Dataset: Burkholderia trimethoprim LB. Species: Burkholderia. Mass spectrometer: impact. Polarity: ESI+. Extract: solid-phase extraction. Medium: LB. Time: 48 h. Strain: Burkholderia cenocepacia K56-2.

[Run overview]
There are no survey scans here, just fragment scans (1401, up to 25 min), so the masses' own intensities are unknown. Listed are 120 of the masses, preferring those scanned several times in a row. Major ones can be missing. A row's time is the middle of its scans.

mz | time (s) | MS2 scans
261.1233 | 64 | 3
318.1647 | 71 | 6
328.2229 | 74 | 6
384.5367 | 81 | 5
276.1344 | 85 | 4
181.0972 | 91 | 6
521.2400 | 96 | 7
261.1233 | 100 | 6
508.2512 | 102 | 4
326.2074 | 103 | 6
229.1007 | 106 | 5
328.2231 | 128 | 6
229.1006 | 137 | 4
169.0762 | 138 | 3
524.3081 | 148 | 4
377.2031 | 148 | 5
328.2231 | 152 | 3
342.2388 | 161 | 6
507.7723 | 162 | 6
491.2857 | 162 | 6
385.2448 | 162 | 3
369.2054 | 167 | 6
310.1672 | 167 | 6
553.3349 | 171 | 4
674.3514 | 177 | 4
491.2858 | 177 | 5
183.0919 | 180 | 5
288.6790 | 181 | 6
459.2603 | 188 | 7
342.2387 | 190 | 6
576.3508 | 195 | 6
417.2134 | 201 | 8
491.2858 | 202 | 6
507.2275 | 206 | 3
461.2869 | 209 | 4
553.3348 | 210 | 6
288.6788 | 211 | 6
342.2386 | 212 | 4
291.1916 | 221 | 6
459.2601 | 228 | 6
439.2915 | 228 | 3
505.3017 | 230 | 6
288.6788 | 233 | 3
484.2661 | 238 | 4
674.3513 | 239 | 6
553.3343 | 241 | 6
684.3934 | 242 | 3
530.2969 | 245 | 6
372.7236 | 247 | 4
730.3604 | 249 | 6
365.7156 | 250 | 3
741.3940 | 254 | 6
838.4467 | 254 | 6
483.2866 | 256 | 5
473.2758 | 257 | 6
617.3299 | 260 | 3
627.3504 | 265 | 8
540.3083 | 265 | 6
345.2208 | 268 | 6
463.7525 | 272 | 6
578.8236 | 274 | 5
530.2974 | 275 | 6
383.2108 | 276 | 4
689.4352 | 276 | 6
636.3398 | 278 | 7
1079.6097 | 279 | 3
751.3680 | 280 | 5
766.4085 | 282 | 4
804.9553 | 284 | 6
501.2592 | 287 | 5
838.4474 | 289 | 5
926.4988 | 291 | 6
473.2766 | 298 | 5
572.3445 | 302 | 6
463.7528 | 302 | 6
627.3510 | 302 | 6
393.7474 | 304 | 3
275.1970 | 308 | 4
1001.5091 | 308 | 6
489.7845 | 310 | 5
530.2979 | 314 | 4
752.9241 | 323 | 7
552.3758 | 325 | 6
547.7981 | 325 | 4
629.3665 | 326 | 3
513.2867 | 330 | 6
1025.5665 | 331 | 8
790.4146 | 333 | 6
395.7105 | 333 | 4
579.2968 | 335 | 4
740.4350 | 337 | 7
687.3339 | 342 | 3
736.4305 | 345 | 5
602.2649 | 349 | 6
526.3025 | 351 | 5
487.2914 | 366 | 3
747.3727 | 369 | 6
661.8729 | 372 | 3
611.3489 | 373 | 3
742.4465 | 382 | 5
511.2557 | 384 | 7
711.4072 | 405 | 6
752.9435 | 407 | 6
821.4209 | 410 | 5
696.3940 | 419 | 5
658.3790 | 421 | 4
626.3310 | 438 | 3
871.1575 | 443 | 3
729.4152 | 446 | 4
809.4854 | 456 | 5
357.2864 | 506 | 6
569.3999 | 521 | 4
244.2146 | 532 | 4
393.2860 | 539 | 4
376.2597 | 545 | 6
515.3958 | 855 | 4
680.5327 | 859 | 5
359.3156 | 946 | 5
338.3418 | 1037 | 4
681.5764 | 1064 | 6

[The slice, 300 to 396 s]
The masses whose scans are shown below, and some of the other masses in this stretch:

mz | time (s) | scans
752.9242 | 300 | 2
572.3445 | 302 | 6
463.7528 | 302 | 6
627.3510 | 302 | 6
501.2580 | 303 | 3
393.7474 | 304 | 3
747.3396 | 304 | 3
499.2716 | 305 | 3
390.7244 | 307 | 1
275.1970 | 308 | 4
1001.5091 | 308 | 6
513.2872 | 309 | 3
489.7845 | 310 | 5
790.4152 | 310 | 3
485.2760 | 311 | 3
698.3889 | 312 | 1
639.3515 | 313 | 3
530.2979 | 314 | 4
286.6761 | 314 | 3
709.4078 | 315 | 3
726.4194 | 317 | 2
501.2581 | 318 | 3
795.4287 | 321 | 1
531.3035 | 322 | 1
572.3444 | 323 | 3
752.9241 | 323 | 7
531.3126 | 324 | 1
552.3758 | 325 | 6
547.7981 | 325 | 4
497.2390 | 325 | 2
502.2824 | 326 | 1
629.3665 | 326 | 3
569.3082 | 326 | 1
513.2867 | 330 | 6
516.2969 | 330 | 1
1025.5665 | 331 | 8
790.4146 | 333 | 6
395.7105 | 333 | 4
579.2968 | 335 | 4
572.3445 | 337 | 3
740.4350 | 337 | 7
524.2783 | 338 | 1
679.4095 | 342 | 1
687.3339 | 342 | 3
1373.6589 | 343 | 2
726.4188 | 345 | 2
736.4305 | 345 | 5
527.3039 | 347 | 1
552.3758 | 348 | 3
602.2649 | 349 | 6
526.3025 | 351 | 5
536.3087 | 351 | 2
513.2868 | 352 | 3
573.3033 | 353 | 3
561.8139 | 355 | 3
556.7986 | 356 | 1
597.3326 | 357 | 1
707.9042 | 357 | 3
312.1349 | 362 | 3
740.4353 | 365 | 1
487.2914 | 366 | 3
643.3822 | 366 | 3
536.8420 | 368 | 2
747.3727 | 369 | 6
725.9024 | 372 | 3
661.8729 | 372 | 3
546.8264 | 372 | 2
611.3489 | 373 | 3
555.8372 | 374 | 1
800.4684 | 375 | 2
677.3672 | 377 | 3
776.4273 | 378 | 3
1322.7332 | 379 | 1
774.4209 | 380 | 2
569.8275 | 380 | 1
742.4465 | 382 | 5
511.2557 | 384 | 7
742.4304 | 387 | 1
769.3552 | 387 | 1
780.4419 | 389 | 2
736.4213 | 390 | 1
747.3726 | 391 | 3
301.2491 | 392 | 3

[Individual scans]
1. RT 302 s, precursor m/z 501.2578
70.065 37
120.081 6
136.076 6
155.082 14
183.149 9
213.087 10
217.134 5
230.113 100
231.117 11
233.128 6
By mass alone: 155.082 C7H11N2O2+, 136.076 C8H10NO+, 70.065 C4H8N+. Often a marker: 70.065 (proline immonium); isomers are possible.

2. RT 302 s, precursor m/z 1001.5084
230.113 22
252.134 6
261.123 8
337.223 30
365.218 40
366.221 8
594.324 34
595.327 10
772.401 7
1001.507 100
[M+H]+ of C50H68N10O12; a weak lead is CCC(C)C(NC(=O)C1CCCN1C(=O)CNC(=O)C1CCCN1C(=O)C(Cc1ccccc1)NC(=O)C1CCCN1C(=O)C(N)Cc1ccc(O)cc1)C(=O)N1CCCC1C(=O)NC(CC(N)=O)C(=O)O or something close to it.
Assigned peaks: 230.113 C9H16N3O4+; 252.134 C12H18N3O3+; 261.123 C14H17N2O3+; 1001.507 C50H69N10O12+ (precursor)
Candidates for C50H68N10O12 [M+H]+, with the chance of each: CCC(C)C(NC(=O)C1CCCN1C(=O)CNC(=O)C1CCCN1C(=O)C(Cc1ccccc1)NC(=O)C1CCCN1C(=O)C(N)Cc1ccc(O)cc1)C(=O)N1CCCC1C(=O)NC(CC(N)=O)C(=O)O: 0.38; none of these: 0.62

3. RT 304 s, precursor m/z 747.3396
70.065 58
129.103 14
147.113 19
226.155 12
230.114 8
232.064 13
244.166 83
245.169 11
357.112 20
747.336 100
By mass alone: 147.113 C6H15N2O2+, 129.103 C6H13N2O+, 70.065 C4H8N+. Often a marker: 70.065 (proline immonium); isomers are possible.

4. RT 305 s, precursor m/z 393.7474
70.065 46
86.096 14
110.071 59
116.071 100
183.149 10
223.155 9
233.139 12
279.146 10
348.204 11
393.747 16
By mass alone: 116.071 C5H10NO2+, 110.071 C5H8N3+, 86.096 C5H12N+, 70.065 C4H8N+. Often a marker: 110.071 (histidine immonium), 70.065 (proline immonium); isomers are possible.

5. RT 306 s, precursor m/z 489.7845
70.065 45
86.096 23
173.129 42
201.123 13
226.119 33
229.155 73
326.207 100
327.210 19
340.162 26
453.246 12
By mass alone: 173.129 C8H17N2O2+, 86.096 C5H12N+, 70.065 C4H8N+. Often a marker: 86.096 (leucine or isoleucine immonium), 70.065 (proline immonium); isomers are possible.

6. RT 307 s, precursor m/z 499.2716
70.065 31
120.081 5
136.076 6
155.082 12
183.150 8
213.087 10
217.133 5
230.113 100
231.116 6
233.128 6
By mass alone: 155.082 C7H11N2O2+, 136.076 C8H10NO+, 70.065 C4H8N+. Often a marker: 70.065 (proline immonium); isomers are possible.

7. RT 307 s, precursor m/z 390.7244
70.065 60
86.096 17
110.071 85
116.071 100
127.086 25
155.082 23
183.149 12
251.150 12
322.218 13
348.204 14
By mass alone: 155.082 C7H11N2O2+, 127.086 C6H11N2O+, 116.071 C5H10NO2+, 110.071 C5H8N3+, 86.096 C5H12N+, 70.065 C4H8N+. Often a marker: 110.071 (histidine immonium), 86.096 (leucine or isoleucine immonium), 70.065 (proline immonium); isomers are possible.

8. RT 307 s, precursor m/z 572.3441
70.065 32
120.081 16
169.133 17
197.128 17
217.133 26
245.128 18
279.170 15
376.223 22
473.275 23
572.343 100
[M+H]+ of C30H45N5O6; a weak lead is CC(C)CC(NC(=O)C(Cc1ccccc1)NC(=O)C1CCCN1C(=O)C1CCCN1C(=O)C(N)C(C)C)C(=O)O or something close to it. Class: Polypeptides.
Assigned peaks: 70.065 C4H8N+; 169.133 C9H17N2O+; 197.128 C10H17N2O2+; 217.133 C13H17N2O+; 245.128 C14H17N2O2+; 279.170 C15H23N2O3+; 376.223 C20H30N3O4+; 473.275 C25H37N4O5+ (C5H9NO lost); 572.343 C30H46N5O6+ (precursor)

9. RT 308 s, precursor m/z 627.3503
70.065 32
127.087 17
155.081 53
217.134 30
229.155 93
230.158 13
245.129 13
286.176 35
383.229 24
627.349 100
[M+H]+ of C32H46N6O7; a weak lead is Isoleucine, L-prolyl-phenylalanyl-prolylglycyl-prolyl-, CCC(C)C(NC(=O)C1CCCN1C(=O)CNC(=O)C1CCCN1C(=O)C(Cc1ccccc1)NC(=O)C1CCCN1)C(=O)O or something close to it.
Assigned peaks: 70.065 C4H8N+; 127.087 C6H11N2O+; 155.081 C7H11N2O2+; 217.134 C13H17N2O+; 229.155 C11H21N2O3+; 245.129 C14H17N2O2+; 286.176 C13H24N3O4+; 383.229 C18H31N4O5+; 627.349 C32H47N6O7+ (precursor)

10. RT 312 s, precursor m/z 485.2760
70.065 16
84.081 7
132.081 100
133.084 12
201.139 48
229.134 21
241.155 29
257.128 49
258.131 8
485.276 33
C26H37N4O5+; most likely C26H36N4O5 as [M+H]+. No structure assigned.
Assigned peaks: 70.065 C4H8N+; 84.081 C5H10N+; 132.081 C9H10N+; 201.139 C13H17N2+; 229.134 C14H17N2O+; 241.155 C12H21N2O3+; 257.128 C15H17N2O2+; 485.276 C26H37N4O5+ (precursor)

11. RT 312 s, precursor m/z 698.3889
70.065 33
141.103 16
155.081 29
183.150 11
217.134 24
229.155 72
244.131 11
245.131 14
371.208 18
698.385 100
C35H52N7O8+; most likely C35H51N7O8 as [M+H]+. No structure assigned.
Assigned peaks: 70.065 C4H8N+; 141.103 C7H13N2O+; 155.081 C7H11N2O2+; 217.134 C13H17N2O+; 229.155 C11H21N2O3+; 244.131 C11H14N7+; 698.385 C35H52N7O8+ (precursor)

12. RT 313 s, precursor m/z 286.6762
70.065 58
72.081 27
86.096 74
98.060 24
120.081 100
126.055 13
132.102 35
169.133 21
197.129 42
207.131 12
By mass alone: 86.096 C5H12N+, 72.081 C4H10N+, 70.065 C4H8N+. Often a marker: 86.096 (leucine or isoleucine immonium), 70.065 (proline immonium); isomers are possible.

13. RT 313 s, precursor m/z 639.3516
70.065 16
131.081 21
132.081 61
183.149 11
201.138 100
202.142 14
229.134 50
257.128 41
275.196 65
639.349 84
Best ion formula, uncertain: C33H47N6O7+. This scan alone may not settle the call.
Assigned peaks: 70.065 C4H8N+; 131.081 C5H11N2O2+; 132.081 C9H10N+; 201.138 C13H17N2+; 229.134 C14H17N2O+; 257.128 C15H17N2O2+; 275.196 C13H27N2O4+; 639.349 C33H47N6O7+ (precursor)

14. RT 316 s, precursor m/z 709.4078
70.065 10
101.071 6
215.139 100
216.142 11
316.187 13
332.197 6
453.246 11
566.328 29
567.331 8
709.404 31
By mass alone: 101.071 C4H9N2O+, 70.065 C4H8N+.

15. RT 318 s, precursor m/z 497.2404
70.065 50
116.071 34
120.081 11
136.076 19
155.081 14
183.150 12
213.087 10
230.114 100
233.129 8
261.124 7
By mass alone: 155.081 C7H11N2O2+, 136.076 C8H10NO+, 116.071 C5H10NO2+, 70.065 C4H8N+. Often a marker: 136.076 (tyrosine immonium), 70.065 (proline immonium); isomers are possible.

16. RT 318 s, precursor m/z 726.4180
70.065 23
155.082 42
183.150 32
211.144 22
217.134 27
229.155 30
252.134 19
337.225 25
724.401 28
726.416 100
C37H56N7O8+; most likely C37H55N7O8 as [M+H]+. No structure assigned.
Assigned peaks: 70.065 C4H8N+; 155.082 C7H11N2O2+; 211.144 C11H19N2O2+; 217.134 C13H17N2O+; 229.155 C11H21N2O3+; 252.134 C12H18N3O3+; 726.416 C37H56N7O8+ (precursor)

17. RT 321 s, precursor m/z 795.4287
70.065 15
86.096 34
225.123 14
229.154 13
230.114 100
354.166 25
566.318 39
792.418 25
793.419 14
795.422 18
Best ion formula, uncertain: C36H59N8O12+.
Assigned peaks: 70.065 C4H8N+; 86.096 C5H12N+; 225.123 C11H17N2O3+; 229.154 C11H21N2O3+; 230.114 C9H16N3O4+; 354.166 C16H24N3O6+

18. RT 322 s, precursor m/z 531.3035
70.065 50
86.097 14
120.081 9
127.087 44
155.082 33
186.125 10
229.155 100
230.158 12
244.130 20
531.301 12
By mass alone: 155.082 C7H11N2O2+, 127.087 C6H11N2O+, 86.097 C5H12N+, 70.065 C4H8N+. Often a marker: 70.065 (proline immonium); isomers are possible.

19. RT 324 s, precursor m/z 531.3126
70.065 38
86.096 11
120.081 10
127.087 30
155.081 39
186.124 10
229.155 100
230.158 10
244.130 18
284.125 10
By mass alone: 155.081 C7H11N2O2+, 127.087 C6H11N2O+, 86.096 C5H12N+, 70.065 C4H8N+. Often a marker: 70.065 (proline immonium); isomers are possible.

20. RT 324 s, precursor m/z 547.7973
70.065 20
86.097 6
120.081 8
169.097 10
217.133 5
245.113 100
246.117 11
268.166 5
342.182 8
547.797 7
By mass alone: 169.097 C8H13N2O2+, 86.097 C5H12N+, 70.065 C4H8N+. Often a marker: 70.065 (proline immonium); isomers are possible.

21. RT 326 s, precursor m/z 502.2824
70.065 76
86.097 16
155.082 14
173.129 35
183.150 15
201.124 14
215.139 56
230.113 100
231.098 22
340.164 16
By mass alone: 173.129 C8H17N2O2+, 155.082 C7H11N2O2+, 86.097 C5H12N+, 70.065 C4H8N+. Often a marker: 86.097 (leucine or isoleucine immonium), 70.065 (proline immonium); isomers are possible.

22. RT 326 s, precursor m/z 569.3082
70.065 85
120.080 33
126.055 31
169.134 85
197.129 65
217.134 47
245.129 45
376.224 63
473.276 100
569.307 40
Best ion formula, uncertain: C29H41N6O6+. Another ion of the same compound would help confirm this.
Assigned peaks: 70.065 C4H8N+; 126.055 C6H8NO2+; 169.134 C9H17N2O+; 197.129 C10H17N2O2+; 217.134 C13H17N2O+; 245.129 C14H17N2O2+; 376.224 C20H30N3O4+; 473.276 C25H37N4O5+ (C4H4N2O lost); 569.307 C29H41N6O6+ (precursor)

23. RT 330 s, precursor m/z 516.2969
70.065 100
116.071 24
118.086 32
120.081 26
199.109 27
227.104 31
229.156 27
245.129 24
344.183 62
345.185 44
By mass alone: 118.086 C5H12NO2+, 116.071 C5H10NO2+, 70.065 C4H8N+. Often a marker: 70.065 (proline immonium); isomers are possible.

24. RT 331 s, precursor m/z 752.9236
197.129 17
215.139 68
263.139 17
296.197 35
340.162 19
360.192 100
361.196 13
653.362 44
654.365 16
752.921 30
No annotation.

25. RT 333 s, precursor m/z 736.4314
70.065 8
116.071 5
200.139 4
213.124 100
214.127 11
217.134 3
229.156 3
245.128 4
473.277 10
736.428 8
By mass alone: 116.071 C5H10NO2+, 70.065 C4H8N+.

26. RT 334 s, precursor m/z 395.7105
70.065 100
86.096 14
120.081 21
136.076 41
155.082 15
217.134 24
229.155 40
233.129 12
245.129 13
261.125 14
By mass alone: 155.082 C7H11N2O2+, 136.076 C8H10NO+, 86.096 C5H12N+, 70.065 C4H8N+. Often a marker: 136.076 (tyrosine immonium), 70.065 (proline immonium); isomers are possible.

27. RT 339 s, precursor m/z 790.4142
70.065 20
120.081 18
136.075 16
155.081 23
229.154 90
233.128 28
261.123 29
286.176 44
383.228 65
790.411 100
Likely CCC(C)C(NC(=O)C1CCCN1C(=O)CNC(=O)C1CCCN1C(=O)C(Cc1ccccc1)NC(=O)C1CCCN1C(=O)C(N)Cc1ccc(O)cc1)C(=O)O or a close isomer (C41H55N7O9, [M+H]+).
Assigned peaks: 70.065 C4H8N+; 136.075 C8H10NO+; 155.081 C7H11N2O2+; 229.154 C11H21N2O3+; 233.128 C13H17N2O2+; 261.123 C14H17N2O3+; 286.176 C13H24N3O4+; 790.411 C41H56N7O9+ (precursor)

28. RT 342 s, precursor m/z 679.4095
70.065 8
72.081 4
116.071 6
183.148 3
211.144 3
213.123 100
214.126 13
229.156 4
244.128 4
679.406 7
By mass alone: 116.071 C5H10NO2+, 70.065 C4H8N+.

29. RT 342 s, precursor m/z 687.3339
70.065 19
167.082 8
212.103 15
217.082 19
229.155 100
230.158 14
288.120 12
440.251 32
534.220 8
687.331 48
By mass alone: 167.082 C8H11N2O2+, 70.065 C4H8N+. Often a marker: 70.065 (proline immonium); isomers are possible.

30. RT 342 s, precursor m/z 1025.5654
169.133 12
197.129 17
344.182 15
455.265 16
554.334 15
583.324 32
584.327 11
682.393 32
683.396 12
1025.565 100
Best ion formula, uncertain: C50H77N10O13+.
Assigned peaks: 169.133 C9H17N2O+; 197.129 C10H17N2O2+; 1025.565 C50H77N10O13+ (precursor)

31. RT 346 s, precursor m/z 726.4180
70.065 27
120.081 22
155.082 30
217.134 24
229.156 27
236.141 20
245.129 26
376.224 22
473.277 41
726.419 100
C37H56N7O8+; most likely C37H55N7O8 as [M+H]+. No structure assigned.
Assigned peaks: 70.065 C4H8N+; 155.082 C7H11N2O2+; 217.134 C13H17N2O+; 229.156 C11H21N2O3+; 236.141 C14H20O3+•; 245.129 C14H17N2O2+; 473.277 C25H37N4O5+; 726.419 C37H56N7O8+ (precursor)

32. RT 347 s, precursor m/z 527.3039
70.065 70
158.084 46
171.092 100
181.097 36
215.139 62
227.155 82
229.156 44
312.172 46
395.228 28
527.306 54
By mass alone: 171.092 C11H11N2+, 70.065 C4H8N+. Often a marker: 70.065 (proline immonium); isomers are possible.

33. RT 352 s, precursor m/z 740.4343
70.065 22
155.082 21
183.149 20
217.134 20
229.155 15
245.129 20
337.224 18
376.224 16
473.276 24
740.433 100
C38H58N7O8+; most likely C38H57N7O8 as [M+H]+. No structure assigned.
Assigned peaks: 70.065 C4H8N+; 155.082 C7H11N2O2+; 217.134 C13H17N2O+; 229.155 C11H21N2O3+; 245.129 C14H17N2O2+; 337.224 C17H29N4O3+; 473.276 C25H37N4O5+; 740.433 C38H58N7O8+ (precursor)

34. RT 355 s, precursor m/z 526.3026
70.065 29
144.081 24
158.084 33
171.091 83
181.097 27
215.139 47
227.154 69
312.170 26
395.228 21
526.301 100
Best ion formula, uncertain: C28H40N5O5+.
Assigned peaks: 70.065 C4H8N+; 144.081 C10H10N+; 158.084 C10H10N2+•; 171.091 C11H11N2+; 181.097 C9H13N2O2+; 215.139 C10H19N2O3+; 227.154 C15H19N2+; 312.170 C18H22N3O2+; 395.228 C19H31N4O5+; 526.301 C28H40N5O5+ (precursor)
Candidates for C28H39N5O5 [M+H]+, with the chance of each: CC(C)CC1NC(C(=O)NCC(=O)N2CCCC2C(=O)NC(C(=O)O)C(C)C)Cc2c[nH]c3cccc1c23 (in silico): 0.11; none of these: 0.89

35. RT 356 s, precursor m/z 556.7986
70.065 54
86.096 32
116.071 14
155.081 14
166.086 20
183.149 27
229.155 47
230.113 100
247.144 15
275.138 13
By mass alone: 116.071 C5H10NO2+, 86.096 C5H12N+, 70.065 C4H8N+. Often a marker: 86.096 (leucine or isoleucine immonium), 70.065 (proline immonium); isomers are possible.

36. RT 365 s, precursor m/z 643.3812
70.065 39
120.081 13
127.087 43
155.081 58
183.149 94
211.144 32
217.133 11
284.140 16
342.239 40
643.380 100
C33H51N6O7+; most likely C33H50N6O7 as [M+H]+. No structure assigned.
Assigned peaks: 70.065 C4H8N+; 127.087 C6H11N2O+; 155.081 C7H11N2O2+; 211.144 C11H19N2O2+; 217.133 C13H17N2O+; 284.140 C16H18N3O2+; 342.239 C17H32N3O4+; 643.380 C33H51N6O7+ (precursor)
Candidates for C33H50N6O7 [M+H]+, with the chance of each: CCC(C)C(NC(=O)C(NC(=O)C1CCCN1C(=O)C(Cc1ccccc1)NC(=O)C1CCCN1C(=O)CN)C(C)CC)C(=O)O: 0.20; CCC(C)C(NC(=O)C1CCCN1C(=O)C(Cc1ccccc1)NC(=O)C1CCCN1C(=O)CN)C(=O)NC(CC(C)C)C(=O)O: 0.08; none of these: 0.72

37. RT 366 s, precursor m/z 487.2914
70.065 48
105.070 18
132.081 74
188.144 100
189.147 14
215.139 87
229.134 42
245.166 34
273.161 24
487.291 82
C26H39N4O5+; most likely C26H38N4O5 as [M+H]+. No structure assigned. This scan alone may not settle the call.
Assigned peaks: 70.065 C4H8N+; 105.070 C8H9+; 132.081 C9H10N+; 188.144 C13H18N+; 215.139 C10H19N2O3+; 229.134 C14H17N2O+; 245.166 C15H21N2O+; 273.161 C16H21N2O2+; 487.291 C26H39N4O5+ (precursor)

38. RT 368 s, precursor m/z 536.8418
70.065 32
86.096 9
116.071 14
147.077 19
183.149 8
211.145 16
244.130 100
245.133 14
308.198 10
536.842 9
By mass alone: 147.077 C5H11N2O3+, 116.071 C5H10NO2+, 86.096 C5H12N+, 70.065 C4H8N+. Often a marker: 70.065 (proline immonium); isomers are possible.

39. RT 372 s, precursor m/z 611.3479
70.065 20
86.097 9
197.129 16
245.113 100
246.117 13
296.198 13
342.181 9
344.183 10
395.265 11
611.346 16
By mass alone: 86.097 C5H12N+, 70.065 C4H8N+. Often a marker: 70.065 (proline immonium); isomers are possible.

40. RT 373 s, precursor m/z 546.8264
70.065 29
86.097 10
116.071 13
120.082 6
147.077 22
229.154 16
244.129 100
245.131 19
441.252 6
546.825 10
By mass alone: 147.077 C5H11N2O3+, 116.071 C5H10NO2+, 86.097 C5H12N+, 70.065 C4H8N+. Often a marker: 70.065 (proline immonium); isomers are possible.

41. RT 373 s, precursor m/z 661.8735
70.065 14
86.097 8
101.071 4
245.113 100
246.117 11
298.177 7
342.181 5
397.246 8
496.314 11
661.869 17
By mass alone: 86.097 C5H12N+, 70.065 C4H8N+.

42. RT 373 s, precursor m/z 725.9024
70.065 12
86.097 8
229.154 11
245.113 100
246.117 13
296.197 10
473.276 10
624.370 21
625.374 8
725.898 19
By mass alone: 86.097 C5H12N+, 70.065 C4H8N+.

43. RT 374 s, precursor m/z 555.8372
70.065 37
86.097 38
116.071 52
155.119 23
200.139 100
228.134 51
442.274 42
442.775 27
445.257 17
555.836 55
By mass alone: 116.071 C5H10NO2+, 86.097 C5H12N+, 70.065 C4H8N+. Often a marker: 86.097 (leucine or isoleucine immonium), 70.065 (proline immonium); isomers are possible.

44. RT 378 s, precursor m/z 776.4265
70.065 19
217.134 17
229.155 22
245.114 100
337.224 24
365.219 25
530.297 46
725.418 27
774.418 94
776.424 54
By mass alone: 70.065 C4H8N+. Often a marker: 70.065 (proline immonium); isomers are possible.

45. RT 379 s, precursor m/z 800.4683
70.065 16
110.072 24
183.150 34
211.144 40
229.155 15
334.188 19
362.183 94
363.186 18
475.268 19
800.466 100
By mass alone: 110.072 C5H8N3+, 70.065 C4H8N+. Often a marker: 110.072 (histidine immonium), 70.065 (proline immonium); isomers are possible.

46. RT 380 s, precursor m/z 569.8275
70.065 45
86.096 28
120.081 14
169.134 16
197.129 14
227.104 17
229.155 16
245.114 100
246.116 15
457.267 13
By mass alone: 169.134 C9H17N2O+, 86.096 C5H12N+, 70.065 C4H8N+. Often a marker: 86.096 (leucine or isoleucine immonium), 70.065 (proline immonium); isomers are possible.

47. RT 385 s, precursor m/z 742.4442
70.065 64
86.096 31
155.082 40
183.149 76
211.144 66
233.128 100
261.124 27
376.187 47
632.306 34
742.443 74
By mass alone: 155.082 C7H11N2O2+, 86.096 C5H12N+, 70.065 C4H8N+. Often a marker: 86.096 (leucine or isoleucine immonium), 70.065 (proline immonium); isomers are possible.

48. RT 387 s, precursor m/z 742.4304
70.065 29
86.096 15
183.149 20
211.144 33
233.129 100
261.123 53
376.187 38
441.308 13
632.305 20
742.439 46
By mass alone: 86.096 C5H12N+, 70.065 C4H8N+. Often a marker: 70.065 (proline immonium); isomers are possible.

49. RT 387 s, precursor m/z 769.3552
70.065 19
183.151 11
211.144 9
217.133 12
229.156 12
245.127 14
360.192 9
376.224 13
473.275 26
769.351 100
C39H50N6NaO9+; most likely C39H50N6O9 as [M+Na]+. No structure assigned. Another ion of the same compound would help confirm this.
Assigned peaks: 70.065 C4H8N+; 211.144 C11H19N2O2+; 217.133 C13H17N2O+; 229.156 C14H22NaO+; 245.127 C12H18N2NaO2+; 360.192 C19H26N3O4+; 769.351 C39H50N6NaO9+ (precursor)

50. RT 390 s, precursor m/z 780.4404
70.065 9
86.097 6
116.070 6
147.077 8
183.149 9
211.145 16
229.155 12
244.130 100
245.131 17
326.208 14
By mass alone: 116.070 C5H10NO2+, 86.097 C5H12N+, 70.065 C4H8N+.

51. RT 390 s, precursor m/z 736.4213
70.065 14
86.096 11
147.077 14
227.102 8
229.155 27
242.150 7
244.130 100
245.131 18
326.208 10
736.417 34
By mass alone: 147.077 C5H11N2O3+, 86.096 C5H12N+, 70.065 C4H8N+.

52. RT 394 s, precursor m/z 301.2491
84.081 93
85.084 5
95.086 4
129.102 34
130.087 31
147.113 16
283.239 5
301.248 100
Tentatively Lys-C10:0, CCCCCCCCCC(=O)NC(CCCCN)C(=O)O (C16H32N2O3, [M+H]+).
Assigned peaks: 84.081 C5H10N+; 129.102 C6H13N2O+; 130.087 C6H12NO2+; 147.113 C6H15N2O2+; 283.239 C16H31N2O2+ (H2O lost); 301.248 C16H33N2O3+ (precursor)
Candidates for C16H32N2O3 [M+H]+, with the chance of each: Lys-C10:0, CCCCCCCCCC(=O)NC(CCCCN)C(=O)O: 0.66; none of these: 0.34

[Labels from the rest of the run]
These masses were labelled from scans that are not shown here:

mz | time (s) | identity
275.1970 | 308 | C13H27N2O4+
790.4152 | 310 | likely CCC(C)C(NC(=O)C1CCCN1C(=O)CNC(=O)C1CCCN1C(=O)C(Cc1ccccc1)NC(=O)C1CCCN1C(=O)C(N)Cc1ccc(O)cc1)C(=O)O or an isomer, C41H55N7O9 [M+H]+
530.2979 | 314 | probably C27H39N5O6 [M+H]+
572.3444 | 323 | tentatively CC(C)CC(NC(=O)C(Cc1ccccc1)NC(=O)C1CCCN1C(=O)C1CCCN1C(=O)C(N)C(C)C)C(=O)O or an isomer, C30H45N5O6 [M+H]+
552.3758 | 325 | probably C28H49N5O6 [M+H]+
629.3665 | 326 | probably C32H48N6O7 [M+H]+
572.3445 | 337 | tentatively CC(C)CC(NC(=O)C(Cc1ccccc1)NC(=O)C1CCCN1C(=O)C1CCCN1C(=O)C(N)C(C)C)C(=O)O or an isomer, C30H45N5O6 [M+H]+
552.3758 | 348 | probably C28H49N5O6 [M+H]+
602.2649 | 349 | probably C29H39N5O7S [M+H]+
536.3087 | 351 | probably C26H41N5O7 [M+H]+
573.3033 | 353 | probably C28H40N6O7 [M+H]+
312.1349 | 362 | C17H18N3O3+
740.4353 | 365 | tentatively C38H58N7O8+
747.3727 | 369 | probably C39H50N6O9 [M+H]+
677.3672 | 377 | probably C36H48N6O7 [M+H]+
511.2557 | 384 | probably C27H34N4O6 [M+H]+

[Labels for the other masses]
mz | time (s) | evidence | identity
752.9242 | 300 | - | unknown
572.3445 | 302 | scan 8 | tentatively CC(C)CC(NC(=O)C(Cc1ccccc1)NC(=O)C1CCCN1C(=O)C1CCCN1C(=O)C(N)C(C)C)C(=O)O or an isomer, C30H45N5O6 [M+H]+
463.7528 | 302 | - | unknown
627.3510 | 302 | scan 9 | tentatively Isoleucine, L-prolyl-phenylalanyl-prolylglycyl-prolyl- or an isomer, C32H46N6O7 [M+H]+
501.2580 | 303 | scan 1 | unknown
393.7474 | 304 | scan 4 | unknown
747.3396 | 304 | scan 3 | unknown
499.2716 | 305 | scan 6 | unknown
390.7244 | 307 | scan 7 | unknown
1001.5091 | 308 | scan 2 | tentatively CCC(C)C(NC(=O)C1CCCN1C(=O)CNC(=O)C1CCCN1C(=O)C(Cc1ccccc1)NC(=O)C1CCCN1C(=O)C(N)Cc1ccc(O)cc1)C(=O)N1CCCC1C(=O)NC(CC(N)=O)C(=O)O or an isomer, C50H68N10O12 [M+H]+
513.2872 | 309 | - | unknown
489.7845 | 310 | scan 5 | unknown
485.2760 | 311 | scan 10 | probably C26H36N4O5 [M+H]+
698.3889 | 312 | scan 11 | probably C35H51N7O8 [M+H]+
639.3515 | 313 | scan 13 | tentatively C33H47N6O7+
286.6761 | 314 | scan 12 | unknown
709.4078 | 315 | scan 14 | unknown
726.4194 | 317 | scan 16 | probably C37H55N7O8 [M+H]+
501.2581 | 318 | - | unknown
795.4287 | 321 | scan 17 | tentatively C36H59N8O12+
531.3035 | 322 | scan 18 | unknown
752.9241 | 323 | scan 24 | unknown
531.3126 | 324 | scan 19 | unknown
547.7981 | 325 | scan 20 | unknown
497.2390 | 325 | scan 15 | unknown
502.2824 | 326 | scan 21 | unknown
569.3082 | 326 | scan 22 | tentatively C29H41N6O6+
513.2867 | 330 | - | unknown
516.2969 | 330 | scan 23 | unknown
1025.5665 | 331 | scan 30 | tentatively C50H77N10O13+
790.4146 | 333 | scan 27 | likely CCC(C)C(NC(=O)C1CCCN1C(=O)CNC(=O)C1CCCN1C(=O)C(Cc1ccccc1)NC(=O)C1CCCN1C(=O)C(N)Cc1ccc(O)cc1)C(=O)O or an isomer, C41H55N7O9 [M+H]+
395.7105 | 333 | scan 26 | unknown
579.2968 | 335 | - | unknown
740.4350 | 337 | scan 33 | probably C38H57N7O8 [M+H]+
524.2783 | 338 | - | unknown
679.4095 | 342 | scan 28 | unknown
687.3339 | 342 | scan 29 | unknown
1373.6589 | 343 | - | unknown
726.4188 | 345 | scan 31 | probably C37H55N7O8 [M+H]+
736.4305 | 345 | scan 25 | unknown
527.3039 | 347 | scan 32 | unknown
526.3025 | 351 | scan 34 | tentatively C28H40N5O5+
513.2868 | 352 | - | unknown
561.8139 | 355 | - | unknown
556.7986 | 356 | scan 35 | unknown
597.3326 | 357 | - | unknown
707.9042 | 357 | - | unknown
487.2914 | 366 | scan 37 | probably C26H38N4O5 [M+H]+
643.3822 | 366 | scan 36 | probably C33H50N6O7 [M+H]+
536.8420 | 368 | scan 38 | unknown
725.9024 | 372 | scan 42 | unknown
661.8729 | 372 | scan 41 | unknown
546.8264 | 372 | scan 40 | unknown
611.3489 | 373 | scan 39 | unknown
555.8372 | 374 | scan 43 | unknown
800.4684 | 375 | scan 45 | unknown
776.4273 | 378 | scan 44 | unknown
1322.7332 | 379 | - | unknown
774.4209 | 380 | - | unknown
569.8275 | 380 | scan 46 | unknown
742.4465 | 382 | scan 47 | unknown
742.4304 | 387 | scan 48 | unknown
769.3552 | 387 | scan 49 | probably C39H50N6O9 [M+Na]+
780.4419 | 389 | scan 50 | unknown
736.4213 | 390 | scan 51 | unknown
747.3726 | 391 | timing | probably [M+H]+ of the molecule that gives 769.3552 (C39H50N6O9)
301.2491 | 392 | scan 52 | tentatively Lys-C10:0, C16H32N2O3 [M+H]+

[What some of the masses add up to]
- At 387 s, 2 masses probably come from one molecule, C39H50N6O9: 769.3552 [M+Na]+ and 747.3726 [M+H]+.